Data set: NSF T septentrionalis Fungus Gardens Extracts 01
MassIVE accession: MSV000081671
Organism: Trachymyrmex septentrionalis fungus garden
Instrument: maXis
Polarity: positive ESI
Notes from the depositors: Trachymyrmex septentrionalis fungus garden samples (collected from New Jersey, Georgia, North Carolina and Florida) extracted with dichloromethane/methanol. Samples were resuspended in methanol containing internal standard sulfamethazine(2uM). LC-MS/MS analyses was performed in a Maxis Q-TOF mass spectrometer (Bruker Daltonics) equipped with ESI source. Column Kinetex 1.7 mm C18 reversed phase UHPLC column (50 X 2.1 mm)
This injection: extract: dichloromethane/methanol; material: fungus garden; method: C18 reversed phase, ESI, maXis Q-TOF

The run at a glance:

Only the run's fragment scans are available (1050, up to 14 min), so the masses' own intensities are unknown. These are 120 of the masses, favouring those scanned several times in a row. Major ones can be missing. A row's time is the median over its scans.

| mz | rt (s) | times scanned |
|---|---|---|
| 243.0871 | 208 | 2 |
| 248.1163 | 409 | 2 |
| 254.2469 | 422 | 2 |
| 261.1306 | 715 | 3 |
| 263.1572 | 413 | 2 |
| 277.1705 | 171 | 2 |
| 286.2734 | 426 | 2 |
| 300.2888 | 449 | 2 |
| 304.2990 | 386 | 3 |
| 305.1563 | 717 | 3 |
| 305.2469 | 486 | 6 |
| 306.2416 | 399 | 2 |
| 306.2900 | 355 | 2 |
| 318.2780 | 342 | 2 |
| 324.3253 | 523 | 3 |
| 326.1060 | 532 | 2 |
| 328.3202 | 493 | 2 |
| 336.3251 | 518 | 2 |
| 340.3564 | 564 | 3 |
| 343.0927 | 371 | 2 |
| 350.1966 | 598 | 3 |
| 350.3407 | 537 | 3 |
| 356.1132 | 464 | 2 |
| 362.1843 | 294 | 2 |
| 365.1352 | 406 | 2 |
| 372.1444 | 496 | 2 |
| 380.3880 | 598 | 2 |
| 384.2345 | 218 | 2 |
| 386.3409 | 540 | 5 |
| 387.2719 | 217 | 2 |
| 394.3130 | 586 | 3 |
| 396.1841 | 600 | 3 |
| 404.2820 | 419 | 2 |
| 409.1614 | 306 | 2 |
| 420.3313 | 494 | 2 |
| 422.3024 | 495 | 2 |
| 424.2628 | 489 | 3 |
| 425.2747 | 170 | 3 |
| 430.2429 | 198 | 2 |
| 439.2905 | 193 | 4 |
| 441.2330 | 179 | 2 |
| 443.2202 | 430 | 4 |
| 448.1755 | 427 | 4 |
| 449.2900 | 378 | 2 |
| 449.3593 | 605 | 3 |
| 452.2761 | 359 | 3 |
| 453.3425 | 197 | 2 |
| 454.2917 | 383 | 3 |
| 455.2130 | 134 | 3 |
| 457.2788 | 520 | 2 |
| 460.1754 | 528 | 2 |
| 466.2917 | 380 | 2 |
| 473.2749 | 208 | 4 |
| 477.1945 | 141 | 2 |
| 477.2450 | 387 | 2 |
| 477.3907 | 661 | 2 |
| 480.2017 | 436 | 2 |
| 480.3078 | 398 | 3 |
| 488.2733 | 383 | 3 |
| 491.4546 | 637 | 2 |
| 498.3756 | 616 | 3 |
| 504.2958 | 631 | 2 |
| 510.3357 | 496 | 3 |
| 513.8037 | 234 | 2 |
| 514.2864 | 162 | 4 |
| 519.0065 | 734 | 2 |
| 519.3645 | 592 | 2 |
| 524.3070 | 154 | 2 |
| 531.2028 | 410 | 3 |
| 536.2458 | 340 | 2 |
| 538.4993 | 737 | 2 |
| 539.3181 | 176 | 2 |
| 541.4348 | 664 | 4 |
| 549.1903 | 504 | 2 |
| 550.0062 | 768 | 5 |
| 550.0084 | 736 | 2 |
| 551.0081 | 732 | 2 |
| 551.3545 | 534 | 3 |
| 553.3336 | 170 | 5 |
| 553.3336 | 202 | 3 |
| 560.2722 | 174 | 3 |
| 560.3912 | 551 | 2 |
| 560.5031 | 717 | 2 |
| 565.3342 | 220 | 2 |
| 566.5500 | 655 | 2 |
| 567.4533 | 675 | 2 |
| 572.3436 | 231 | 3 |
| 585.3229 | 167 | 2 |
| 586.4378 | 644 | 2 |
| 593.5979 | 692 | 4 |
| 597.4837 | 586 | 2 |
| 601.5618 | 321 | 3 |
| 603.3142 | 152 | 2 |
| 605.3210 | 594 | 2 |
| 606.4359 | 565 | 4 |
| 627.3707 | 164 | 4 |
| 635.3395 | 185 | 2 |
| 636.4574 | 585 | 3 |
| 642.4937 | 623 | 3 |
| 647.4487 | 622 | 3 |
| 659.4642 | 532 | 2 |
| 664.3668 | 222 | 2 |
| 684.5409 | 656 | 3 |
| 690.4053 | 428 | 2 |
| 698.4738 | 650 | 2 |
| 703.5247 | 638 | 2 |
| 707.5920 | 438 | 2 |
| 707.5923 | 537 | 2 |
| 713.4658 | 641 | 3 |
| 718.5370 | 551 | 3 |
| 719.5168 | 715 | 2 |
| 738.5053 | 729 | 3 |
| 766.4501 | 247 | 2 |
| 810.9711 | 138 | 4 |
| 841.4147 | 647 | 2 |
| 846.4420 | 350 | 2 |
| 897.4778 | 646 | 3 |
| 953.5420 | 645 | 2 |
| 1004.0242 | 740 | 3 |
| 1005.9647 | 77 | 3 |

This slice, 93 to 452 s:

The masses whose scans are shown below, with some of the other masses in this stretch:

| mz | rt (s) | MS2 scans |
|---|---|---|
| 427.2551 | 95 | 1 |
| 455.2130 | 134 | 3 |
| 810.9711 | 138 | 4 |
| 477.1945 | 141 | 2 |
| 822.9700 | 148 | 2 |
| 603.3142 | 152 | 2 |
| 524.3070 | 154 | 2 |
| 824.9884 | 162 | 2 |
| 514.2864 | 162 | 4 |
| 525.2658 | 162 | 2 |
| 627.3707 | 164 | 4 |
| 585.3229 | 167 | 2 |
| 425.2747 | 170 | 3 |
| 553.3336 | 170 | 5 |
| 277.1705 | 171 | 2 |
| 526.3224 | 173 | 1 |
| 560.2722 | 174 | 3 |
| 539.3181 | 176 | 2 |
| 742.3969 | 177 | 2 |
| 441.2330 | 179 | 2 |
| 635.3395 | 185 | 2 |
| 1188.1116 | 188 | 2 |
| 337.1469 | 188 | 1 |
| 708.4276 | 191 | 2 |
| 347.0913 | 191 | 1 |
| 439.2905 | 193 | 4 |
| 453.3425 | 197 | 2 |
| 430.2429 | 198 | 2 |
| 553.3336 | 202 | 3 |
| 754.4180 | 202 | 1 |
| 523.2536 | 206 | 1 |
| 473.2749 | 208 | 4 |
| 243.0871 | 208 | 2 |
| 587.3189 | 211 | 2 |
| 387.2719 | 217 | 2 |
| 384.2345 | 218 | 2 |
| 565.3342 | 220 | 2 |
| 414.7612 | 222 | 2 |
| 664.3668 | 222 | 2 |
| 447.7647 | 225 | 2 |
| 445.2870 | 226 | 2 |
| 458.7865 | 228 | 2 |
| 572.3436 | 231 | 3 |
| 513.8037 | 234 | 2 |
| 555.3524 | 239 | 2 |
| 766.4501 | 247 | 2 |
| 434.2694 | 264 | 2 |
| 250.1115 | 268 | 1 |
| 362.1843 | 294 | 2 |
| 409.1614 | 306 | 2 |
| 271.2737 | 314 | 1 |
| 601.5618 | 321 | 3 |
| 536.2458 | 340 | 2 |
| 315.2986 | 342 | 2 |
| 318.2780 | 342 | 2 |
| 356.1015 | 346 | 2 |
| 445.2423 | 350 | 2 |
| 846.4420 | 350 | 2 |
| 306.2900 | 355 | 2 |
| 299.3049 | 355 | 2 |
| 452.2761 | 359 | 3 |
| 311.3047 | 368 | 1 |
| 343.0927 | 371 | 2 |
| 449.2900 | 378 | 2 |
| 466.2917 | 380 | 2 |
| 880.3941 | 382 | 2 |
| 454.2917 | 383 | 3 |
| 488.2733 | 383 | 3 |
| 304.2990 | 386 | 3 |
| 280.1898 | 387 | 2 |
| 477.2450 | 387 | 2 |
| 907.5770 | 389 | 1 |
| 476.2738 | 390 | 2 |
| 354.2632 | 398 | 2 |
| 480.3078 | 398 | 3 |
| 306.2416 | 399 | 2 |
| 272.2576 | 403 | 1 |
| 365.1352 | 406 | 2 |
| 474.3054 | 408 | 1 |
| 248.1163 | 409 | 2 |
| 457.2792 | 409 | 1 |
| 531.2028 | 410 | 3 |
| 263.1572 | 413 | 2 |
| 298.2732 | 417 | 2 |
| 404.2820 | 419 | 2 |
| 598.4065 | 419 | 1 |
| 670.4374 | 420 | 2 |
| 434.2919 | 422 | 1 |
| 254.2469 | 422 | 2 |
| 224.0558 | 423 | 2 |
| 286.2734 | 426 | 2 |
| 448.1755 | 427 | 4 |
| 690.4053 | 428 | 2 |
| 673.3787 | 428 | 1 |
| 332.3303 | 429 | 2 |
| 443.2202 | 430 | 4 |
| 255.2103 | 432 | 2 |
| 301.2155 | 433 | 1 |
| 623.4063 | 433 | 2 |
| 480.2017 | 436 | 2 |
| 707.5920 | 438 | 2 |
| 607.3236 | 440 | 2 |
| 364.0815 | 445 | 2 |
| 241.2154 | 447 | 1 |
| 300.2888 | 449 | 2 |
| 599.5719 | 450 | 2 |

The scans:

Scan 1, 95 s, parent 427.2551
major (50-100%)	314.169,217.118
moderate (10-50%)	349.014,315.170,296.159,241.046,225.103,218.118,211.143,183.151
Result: Best ion formula, uncertain: C20H35N4O6+.
Peak assignments: 211.143 C11H19N2O2+; 217.118 C9H17N2O4+; 218.118 C13H16NO2+; 241.046 C9H9N2O6+; 296.159 C14H22N3O4+
Chance of each structure for C20H34N4O6 [M+H]+: CCC(C)C(N)C(=O)N1CCCC1C(=O)N1CCCC1C(=O)NC(C(=O)O)C(C)O (in silico): 0.14; not listed: 0.86

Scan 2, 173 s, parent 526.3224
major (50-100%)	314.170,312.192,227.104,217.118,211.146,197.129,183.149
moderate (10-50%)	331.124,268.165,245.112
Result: Best ion formula, uncertain: C25H44N5O7+.
Peak assignments: 183.149 C10H19N2O+; 197.129 C10H17N2O2+; 217.118 C9H17N2O4+; 245.112 C10H17N2O5+; 268.165 C13H22N3O3+; 312.192 C15H26N3O4+; 314.170 C14H24N3O5+; 331.124 C12H19N4O7+

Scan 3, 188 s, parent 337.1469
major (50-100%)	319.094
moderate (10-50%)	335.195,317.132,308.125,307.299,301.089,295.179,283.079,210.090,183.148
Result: Not annotated.

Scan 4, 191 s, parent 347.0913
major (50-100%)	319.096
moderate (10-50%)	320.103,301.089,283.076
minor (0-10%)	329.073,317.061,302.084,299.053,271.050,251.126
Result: Best ion formula, uncertain: C21H15O5+.
Peak assignments: 283.076 C20H11O2+; 319.096 C20H15O4+

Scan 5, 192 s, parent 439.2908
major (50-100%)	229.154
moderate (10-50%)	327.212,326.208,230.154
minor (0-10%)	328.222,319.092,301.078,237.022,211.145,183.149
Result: Likely formula C22H38N4O5 ([M+H]+, ion C22H39N4O5+). Class: Polypeptides.
Peak assignments: 183.149 C10H19N2O+; 211.145 C11H19N2O2+; 229.154 C11H21N2O3+; 230.154 C15H20NO+; 326.208 C16H28N3O4+; 328.222 C16H30N3O4+
Chance of each structure for C22H38N4O5 [M+H]+: CC(C)CC(N)C(=O)N1CCCC1C(=O)N1CCCC1C(=O)NC(CC(C)C)C(=O)O: 0.06; CCC(C)C(N)C(=O)N1CCCC1C(=O)N1CCCC1C(=O)NC(CC(C)C)C(=O)O (in silico): 0.05; CCC(C)C(N)C(=O)N1CCCC1C(=O)N1CCCC1C(=O)NC(C(=O)O)C(C)CC (in silico): 0.04; not listed: 0.85

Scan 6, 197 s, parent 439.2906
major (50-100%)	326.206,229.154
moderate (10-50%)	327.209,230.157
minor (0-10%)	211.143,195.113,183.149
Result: Likely formula C22H38N4O5 ([M+H]+, ion C22H39N4O5+). Class: Polypeptides.
Peak assignments: 183.149 C10H19N2O+; 229.154 C11H21N2O3+; 326.206 C16H28N3O4+
Chance of each structure for C22H38N4O5 [M+H]+: CC(C)CC(N)C(=O)N1CCCC1C(=O)N1CCCC1C(=O)NC(CC(C)C)C(=O)O: 0.06; CCC(C)C(N)C(=O)N1CCCC1C(=O)N1CCCC1C(=O)NC(CC(C)C)C(=O)O (in silico): 0.05; CCC(C)C(N)C(=O)N1CCCC1C(=O)N1CCCC1C(=O)NC(C(=O)O)C(C)CC (in silico): 0.04; not listed: 0.85

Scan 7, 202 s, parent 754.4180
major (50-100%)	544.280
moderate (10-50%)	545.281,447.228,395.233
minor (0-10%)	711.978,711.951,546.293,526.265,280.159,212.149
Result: Formula candidates: C39H64NO11S+, score 0.12.

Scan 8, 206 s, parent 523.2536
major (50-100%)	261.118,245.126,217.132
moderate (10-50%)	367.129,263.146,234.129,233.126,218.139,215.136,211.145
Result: Best ion formula, uncertain: C28H35N4O6+.
Peak assignments: 211.145 C11H19N2O2+; 218.139 C10H20NO4+; 261.118 C9H17N4O5+; 367.129 C20H19N2O5+

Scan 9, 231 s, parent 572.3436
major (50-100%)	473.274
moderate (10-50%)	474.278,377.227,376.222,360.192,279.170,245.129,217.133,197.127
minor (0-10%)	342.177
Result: Likely formula C30H45N5O6 ([M+H]+, ion C30H46N5O6+). Class: Polypeptides.
Peak assignments: 197.127 C8H15N5O+•; 217.133 C13H17N2O+; 245.129 C14H17N2O2+; 279.170 C15H23N2O3+; 342.177 C14H24N5O5+; 360.192 C19H26N3O4+; 376.222 C20H30N3O4+; 473.274 C25H37N4O5+
Chance of each structure for C30H45N5O6 [M+H]+: CC(C)CC(NC(=O)C(Cc1ccccc1)NC(=O)C1CCCN1C(=O)C1CCCN1C(=O)C(N)C(C)C)C(=O)O: 0.56; CCC(C)C(NC(=O)C(Cc1ccccc1)NC(=O)C1CCCN1C(=O)C1CCCN1C(=O)C(N)C(C)C)C(=O)O (in silico): 0.05; not listed: 0.39

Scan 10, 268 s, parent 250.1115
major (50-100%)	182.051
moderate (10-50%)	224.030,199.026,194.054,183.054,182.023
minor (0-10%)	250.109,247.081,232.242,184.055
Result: The ion is C11H16N5S+. This scan alone may not settle the call.

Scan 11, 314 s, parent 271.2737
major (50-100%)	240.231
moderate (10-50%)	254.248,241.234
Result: Likely formula C16H34N2O ([M+H]+, ion C16H35N2O+).
Peak assignments: 240.231 C15H30NO+; 254.248 C16H32NO+

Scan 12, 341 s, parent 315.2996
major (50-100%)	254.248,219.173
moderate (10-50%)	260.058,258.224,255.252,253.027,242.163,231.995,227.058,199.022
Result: Best ion formula, uncertain: C18H39N2O2+. This scan alone may not settle the call. Some main peaks are unassigned, so the spectrum may be mixed.

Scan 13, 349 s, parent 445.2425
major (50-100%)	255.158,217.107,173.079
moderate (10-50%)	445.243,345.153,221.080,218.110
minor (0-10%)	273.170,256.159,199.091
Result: The ion is C22H37O9+. This ion alone may not settle the call.
Peak assignments: 217.107 C10H17O5+; 221.080 C12H13O4+; 255.158 C14H23O4+; 273.170 C14H25O5+; 345.153 C16H25O8+; 445.243 C22H37O9+ (precursor)

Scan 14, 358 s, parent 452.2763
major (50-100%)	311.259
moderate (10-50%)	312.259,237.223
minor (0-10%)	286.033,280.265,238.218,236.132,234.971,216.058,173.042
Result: [M+H]+ of LPE 16:1, C21H42NO7P (rule-based lipid annotation). The chain is known only by its carbons and double bonds.
Peak assignments: 311.259 C19H35O3+

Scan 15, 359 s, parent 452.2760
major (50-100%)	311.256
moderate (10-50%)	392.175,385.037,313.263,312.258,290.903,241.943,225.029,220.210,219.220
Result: Fragments are those of a lysophosphatidylethanolamine. Mass fits LPE 16:1, C21H42NO7P, as [M+H]+.

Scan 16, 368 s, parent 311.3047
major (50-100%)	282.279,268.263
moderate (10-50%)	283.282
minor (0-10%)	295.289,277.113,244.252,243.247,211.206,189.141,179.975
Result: The ion is C19H39N2O+. This ion alone may not settle the call.
Peak assignments: 211.206 C14H27O+; 268.263 C17H34NO+; 282.279 C18H36NO+

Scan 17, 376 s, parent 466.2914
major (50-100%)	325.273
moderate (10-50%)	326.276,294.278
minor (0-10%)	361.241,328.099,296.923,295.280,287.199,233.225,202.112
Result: Level 3: LPE 17:1 | C22H44NO7P | [M+H]+.
Peak assignments: 294.278 C19H36NO+; 325.273 C20H37O3+

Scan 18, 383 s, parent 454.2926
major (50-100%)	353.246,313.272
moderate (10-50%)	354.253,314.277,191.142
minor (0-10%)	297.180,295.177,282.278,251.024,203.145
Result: Level 3: LPE 16:0 | C21H44NO7P | [M+H]+.
Peak assignments: 282.278 C18H36NO+; 313.272 C19H37O3+; 353.246 C17H38O5P+

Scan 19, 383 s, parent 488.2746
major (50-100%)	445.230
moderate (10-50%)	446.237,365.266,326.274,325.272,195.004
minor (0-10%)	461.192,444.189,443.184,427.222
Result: Comes out with scan 17, and together they fit one molecule, C22H44NO7P, as [M+H]+ there and [M+Na]+ here. So this ion is probably C22H44NNaO7P+.
Peak assignments: 195.004 C3H9NaO6P+; 365.266 C20H38NaO4+; 427.222 C20H37NaO6P+; 445.230 C20H39NaO7P+

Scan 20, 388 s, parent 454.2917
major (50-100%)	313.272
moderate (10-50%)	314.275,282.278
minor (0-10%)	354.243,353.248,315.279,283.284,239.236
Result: Level 3: LPE 16:0 | C21H44NO7P | [M+H]+.
Peak assignments: 282.278 C18H36NO+; 313.272 C19H37O3+

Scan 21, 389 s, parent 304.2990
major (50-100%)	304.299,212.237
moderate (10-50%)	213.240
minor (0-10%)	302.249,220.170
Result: [M]+ of C21H38N: Benzododecinium, CCCCCCCCCCCC[N+](C)(C)Cc1ccccc1, or an isomer much like it. Class: Benzene and substituted derivatives.
Peak assignments: 212.237 C14H30N+; 304.299 C21H38N+ (precursor)

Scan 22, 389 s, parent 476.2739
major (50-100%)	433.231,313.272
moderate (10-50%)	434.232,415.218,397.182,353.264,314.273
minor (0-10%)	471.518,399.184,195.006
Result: Probably LPE 16:0, C21H44NO7P, as [M+Na]+.
Peak assignments: 313.272 C19H37O3+; 433.231 C19H39NaO7P+

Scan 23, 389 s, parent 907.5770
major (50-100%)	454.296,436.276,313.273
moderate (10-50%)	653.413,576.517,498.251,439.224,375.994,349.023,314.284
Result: Appears at about the same time as scan 22, and together they fit one molecule, C21H44NO7P, as [M+Na]+ there and [2M+H]+ here. That would make the ion C42H89N2O14P2+.
Peak assignments: 313.273 C19H37O3+; 314.284 C22H36N+; 454.296 C28H40NO4+; 576.517 C33H70NO6+

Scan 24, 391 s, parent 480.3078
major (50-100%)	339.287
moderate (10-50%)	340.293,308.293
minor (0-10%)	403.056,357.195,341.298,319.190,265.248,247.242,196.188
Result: [M+H]+ of LPE 18:1, C23H46NO7P (rule-based lipid annotation). The chain is known only by its carbons and double bonds.
Peak assignments: 308.293 C20H38NO+

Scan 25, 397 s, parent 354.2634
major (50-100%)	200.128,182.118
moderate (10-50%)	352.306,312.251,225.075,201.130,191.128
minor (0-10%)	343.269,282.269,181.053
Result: The ion is C20H36NO4+.
Peak assignments: 182.118 C10H16NO2+; 191.128 C9H19O4+; 200.128 C10H18NO3+

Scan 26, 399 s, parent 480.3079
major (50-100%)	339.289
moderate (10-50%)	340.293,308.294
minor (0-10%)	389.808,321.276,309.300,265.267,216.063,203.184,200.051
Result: lysophosphatidylethanolamine; LPE 18:1; C23H46NO7P; [M+H]+.
Peak assignments: 308.294 C20H38NO+; 339.289 C21H39O3+

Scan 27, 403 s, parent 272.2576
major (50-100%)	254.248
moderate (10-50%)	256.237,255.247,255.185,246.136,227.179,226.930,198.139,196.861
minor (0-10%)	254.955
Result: The ion is C16H34NO2+. Some main peaks are unassigned, so the spectrum may be mixed.

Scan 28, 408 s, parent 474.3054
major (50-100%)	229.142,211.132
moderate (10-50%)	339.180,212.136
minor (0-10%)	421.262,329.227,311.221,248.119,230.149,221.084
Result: The ion is C24H44NO8+. This ion alone may not settle the call.
Peak assignments: 211.132 C12H19O3+; 311.221 C18H31O4+

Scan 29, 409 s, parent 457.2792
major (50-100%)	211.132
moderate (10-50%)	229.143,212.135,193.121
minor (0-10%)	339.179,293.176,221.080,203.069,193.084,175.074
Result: The ion is C24H41O8+.
Peak assignments: 193.121 C12H17O2+; 211.132 C12H19O3+; 221.080 C12H13O4+; 229.143 C12H21O4+; 339.179 C18H27O6+

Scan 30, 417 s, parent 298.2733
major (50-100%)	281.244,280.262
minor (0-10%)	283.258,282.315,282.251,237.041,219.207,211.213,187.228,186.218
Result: Likely formula C18H35NO2 ([M+H]+, ion C18H36NO2+).
Peak assignments: 280.262 C18H34NO+

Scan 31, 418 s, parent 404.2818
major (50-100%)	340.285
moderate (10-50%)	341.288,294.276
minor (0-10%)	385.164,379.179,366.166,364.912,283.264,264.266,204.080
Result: The ion is C21H42NO4S+. Class: Carboxylic acids and derivatives.
Peak assignments: 340.285 C20H38NO3+

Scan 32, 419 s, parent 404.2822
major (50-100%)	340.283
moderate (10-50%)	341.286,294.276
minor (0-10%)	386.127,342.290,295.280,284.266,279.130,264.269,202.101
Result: The ion is C21H42NO4S+. Class: Carboxylic acids and derivatives.
Peak assignments: 264.269 C18H34N+; 340.283 C20H38NO3+

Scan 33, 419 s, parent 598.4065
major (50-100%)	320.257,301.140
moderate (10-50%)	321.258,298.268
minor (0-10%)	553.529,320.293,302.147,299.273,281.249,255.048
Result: Best ion formula, uncertain: C29H57N3NaO8+. This ion alone may not settle the call.
Peak assignments: 299.273 C22H35+

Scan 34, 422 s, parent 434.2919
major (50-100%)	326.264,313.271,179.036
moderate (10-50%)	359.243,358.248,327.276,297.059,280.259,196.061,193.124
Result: Best ion formula, uncertain: C22H44NO5S+.

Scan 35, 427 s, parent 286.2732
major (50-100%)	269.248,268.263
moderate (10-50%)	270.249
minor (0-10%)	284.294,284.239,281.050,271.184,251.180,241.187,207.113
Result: The ion is C17H36NO2+.
Peak assignments: 268.263 C17H34NO+; 269.248 C17H33O2+

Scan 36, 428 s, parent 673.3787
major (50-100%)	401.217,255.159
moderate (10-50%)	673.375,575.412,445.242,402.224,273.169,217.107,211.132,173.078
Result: The ion is C34H57O13+. This ion alone may not settle the call.
Peak assignments: 211.132 C12H19O3+; 217.107 C10H17O5+; 255.159 C14H23O4+; 273.169 C14H25O5+; 401.217 C20H33O8+; 402.224 C20H34O8+•; 445.242 C22H37O9+; 673.375 C34H57O13+ (precursor)

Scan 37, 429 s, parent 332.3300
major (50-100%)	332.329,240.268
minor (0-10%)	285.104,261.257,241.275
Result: [M]+ of C23H42N: Benzyl-dimethyl-tetradecylammonium, CCCCCCCCCCCCCC[N+](C)(C)Cc1ccccc1, or an isomer much like it. Class: Benzene and substituted derivatives.
Peak assignments: 240.268 C16H34N+; 332.329 C23H42N+ (precursor)

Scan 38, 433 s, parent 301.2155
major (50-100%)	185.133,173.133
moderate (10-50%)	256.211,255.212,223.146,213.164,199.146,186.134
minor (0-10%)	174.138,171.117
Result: Likely formula C20H28O2 ([M+H]+, ion C20H29O2+).
Peak assignments: 171.117 C13H15+; 173.133 C13H17+; 185.133 C14H17+; 213.164 C16H21+; 255.212 C19H27+
Chance of each structure for C20H28O2 [M+H]+: dehydroabietic acid, CC(C)c1ccc2c(c1)CCC1C(C)(C(=O)O)CCCC21C: 0.12; CC(C)c1ccc2c(c1)CC(O)C1C(C)(C=O)CCCC21C: 0.04; CC(C)c1ccc2c(c1)CCC1C2(C)CCC(O)C1(C)C=O: 0.04; not listed: 0.80

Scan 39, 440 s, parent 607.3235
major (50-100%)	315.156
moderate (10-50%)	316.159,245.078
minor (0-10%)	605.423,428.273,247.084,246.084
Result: The ion is C34H48NaO8+. Class: Benzene and substituted derivatives.
Peak assignments: 245.078 C12H14NaO4+; 315.156 C17H24NaO4+

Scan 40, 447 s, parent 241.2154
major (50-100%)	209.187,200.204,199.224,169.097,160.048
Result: Best ion formula, uncertain: C15H29O2+. This scan alone may not settle the call. Some main peaks are unassigned, so the spectrum may be mixed.

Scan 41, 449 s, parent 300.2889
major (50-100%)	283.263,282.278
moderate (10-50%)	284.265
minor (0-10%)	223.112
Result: The ion is C18H38NO2+.
Peak assignments: 282.278 C18H36NO+; 283.263 C18H35O2+

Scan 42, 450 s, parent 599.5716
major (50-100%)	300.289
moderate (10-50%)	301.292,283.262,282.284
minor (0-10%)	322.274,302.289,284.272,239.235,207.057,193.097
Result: The ion is C36H75N2O4+.
Peak assignments: 283.262 C18H35O2+; 300.289 C18H38NO2+; 322.274 C20H36NO2+

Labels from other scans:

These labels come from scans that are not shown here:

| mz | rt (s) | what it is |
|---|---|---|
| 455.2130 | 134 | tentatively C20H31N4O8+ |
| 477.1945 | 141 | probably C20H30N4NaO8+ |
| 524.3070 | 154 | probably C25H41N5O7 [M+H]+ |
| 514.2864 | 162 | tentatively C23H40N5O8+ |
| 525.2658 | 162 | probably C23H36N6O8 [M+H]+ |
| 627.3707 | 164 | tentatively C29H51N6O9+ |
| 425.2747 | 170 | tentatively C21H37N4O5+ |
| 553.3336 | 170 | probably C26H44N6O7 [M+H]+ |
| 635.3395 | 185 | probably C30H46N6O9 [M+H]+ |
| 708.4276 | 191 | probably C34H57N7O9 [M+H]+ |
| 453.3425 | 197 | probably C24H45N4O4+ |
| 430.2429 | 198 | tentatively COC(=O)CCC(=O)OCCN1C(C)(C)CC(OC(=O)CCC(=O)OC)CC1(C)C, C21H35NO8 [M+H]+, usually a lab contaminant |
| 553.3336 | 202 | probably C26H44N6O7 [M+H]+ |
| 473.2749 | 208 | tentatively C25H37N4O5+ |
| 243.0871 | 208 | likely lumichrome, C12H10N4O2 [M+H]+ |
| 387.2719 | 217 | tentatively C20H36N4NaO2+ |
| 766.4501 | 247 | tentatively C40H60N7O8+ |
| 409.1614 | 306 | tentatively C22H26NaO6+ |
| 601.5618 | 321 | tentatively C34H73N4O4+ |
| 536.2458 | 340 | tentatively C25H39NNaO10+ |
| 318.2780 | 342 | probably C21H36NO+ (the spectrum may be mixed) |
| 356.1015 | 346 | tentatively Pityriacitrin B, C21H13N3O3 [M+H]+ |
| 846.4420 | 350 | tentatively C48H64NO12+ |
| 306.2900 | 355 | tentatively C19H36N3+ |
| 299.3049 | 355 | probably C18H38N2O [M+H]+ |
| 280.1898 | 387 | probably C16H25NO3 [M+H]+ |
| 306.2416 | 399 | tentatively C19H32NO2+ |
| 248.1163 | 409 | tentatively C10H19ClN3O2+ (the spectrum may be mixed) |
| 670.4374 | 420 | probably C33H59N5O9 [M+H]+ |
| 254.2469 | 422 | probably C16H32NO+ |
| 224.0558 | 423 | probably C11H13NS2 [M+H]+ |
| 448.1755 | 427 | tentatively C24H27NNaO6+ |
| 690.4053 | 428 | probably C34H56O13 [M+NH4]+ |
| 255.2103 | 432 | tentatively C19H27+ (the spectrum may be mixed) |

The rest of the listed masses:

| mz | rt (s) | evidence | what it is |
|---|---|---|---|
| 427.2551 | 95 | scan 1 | tentatively C20H35N4O6+ |
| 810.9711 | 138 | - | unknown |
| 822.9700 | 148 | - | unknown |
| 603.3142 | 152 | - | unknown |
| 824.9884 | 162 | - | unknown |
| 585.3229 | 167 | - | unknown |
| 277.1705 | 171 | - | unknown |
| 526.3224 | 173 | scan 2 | tentatively C25H44N5O7+ |
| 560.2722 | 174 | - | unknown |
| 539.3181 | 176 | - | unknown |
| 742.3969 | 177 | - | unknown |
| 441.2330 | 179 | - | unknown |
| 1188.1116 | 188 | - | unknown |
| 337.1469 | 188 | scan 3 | unknown |
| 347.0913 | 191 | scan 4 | tentatively C21H15O5+ |
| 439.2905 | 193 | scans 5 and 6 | probably C22H38N4O5 [M+H]+ |
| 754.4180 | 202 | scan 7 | unknown |
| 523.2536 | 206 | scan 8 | tentatively C28H35N4O6+ |
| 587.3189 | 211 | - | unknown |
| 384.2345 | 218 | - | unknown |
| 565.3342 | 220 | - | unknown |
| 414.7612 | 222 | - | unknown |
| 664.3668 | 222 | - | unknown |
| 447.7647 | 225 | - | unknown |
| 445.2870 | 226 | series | likely an ethoxylated polymer, in a series with steps of C2H4O |
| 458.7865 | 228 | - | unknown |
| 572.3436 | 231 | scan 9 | probably C30H45N5O6 [M+H]+ |
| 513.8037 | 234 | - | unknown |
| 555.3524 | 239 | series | likely an ethoxylated polymer, in a series with steps of C2H4O |
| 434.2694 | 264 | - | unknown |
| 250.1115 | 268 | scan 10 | probably C11H16N5S+ |
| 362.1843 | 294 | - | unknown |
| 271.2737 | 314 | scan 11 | probably C16H34N2O [M+H]+ |
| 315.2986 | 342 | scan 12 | tentatively C18H39N2O2+ (the spectrum may be mixed) |
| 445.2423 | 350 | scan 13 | probably C22H37O9+ |
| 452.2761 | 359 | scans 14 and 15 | LPE 16:1, C21H42NO7P [M+H]+ |
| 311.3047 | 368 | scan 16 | probably C19H39N2O+ |
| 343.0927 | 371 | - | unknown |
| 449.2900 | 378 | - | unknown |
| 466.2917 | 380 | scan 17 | LPE 17:1, C22H44NO7P [M+H]+ |
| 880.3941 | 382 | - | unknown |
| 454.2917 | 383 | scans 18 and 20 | LPE 16:0, C21H44NO7P [M+H]+ |
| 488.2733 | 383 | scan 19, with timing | probably [M+Na]+ of the molecule that gives 466.2917 (LPE 17:1) |
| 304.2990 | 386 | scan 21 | Benzododecinium or an isomer, C21H38N [M]+, usually a lab contaminant |
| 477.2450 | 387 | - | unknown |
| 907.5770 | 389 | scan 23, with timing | probably [2M+H]+ of the molecule that gives 476.2738 (likely LPE 16:0) |
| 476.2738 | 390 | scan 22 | likely LPE 16:0, C21H44NO7P [M+Na]+ |
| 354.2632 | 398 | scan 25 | C20H36NO4+ |
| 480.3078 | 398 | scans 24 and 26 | LPE 18:1, C23H46NO7P [M+H]+ |
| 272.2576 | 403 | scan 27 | probably C16H34NO2+ (the spectrum may be mixed) |
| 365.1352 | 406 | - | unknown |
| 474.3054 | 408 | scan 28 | probably C24H44NO8+ |
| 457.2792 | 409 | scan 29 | C24H41O8+ |
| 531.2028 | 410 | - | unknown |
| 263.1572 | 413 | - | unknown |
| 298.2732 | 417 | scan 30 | probably C18H35NO2 [M+H]+ |
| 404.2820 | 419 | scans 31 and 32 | C21H42NO4S+ |
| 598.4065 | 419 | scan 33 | tentatively C29H57N3NaO8+ |
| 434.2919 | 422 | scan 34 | tentatively C22H44NO5S+ |
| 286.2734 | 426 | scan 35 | C17H36NO2+ |
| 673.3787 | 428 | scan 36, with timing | probably [M+H]+ of the molecule that gives 690.4053 (C34H56O13) |
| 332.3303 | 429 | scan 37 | Benzyl-dimethyl-tetradecylammonium or an isomer, C23H42N [M]+, usually a lab contaminant |
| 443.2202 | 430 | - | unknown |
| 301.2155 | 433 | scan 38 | probably C20H28O2 [M+H]+ |
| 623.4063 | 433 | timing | probably [2M+Na]+ of the molecule that gives 301.2155 (C20H28O2) |
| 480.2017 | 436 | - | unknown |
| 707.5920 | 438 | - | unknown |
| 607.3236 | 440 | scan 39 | C34H48NaO8+ |
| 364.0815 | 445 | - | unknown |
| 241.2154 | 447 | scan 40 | tentatively C15H29O2+ (the spectrum may be mixed) |
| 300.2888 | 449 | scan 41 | C18H38NO2+ |
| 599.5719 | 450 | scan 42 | C36H75N2O4+ |

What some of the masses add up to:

- At 380 s, 2 masses probably come from one molecule, LPE 17:1 (C22H44NO7P): 466.2917 [M+H]+ and 488.2733 [M+Na]+.
- At 390 s, 2 masses probably come from one molecule, likely LPE 16:0 (C21H44NO7P): 476.2738 [M+Na]+ and 907.5770 [2M+H]+.
- At 428 s, 2 masses probably come from one molecule, C34H56O13: 690.4053 [M+NH4]+ and 673.3787 [M+H]+.
- At 433 s, 2 masses probably come from one molecule, C20H28O2: 301.2155 [M+H]+ and 623.4063 [2M+Na]+.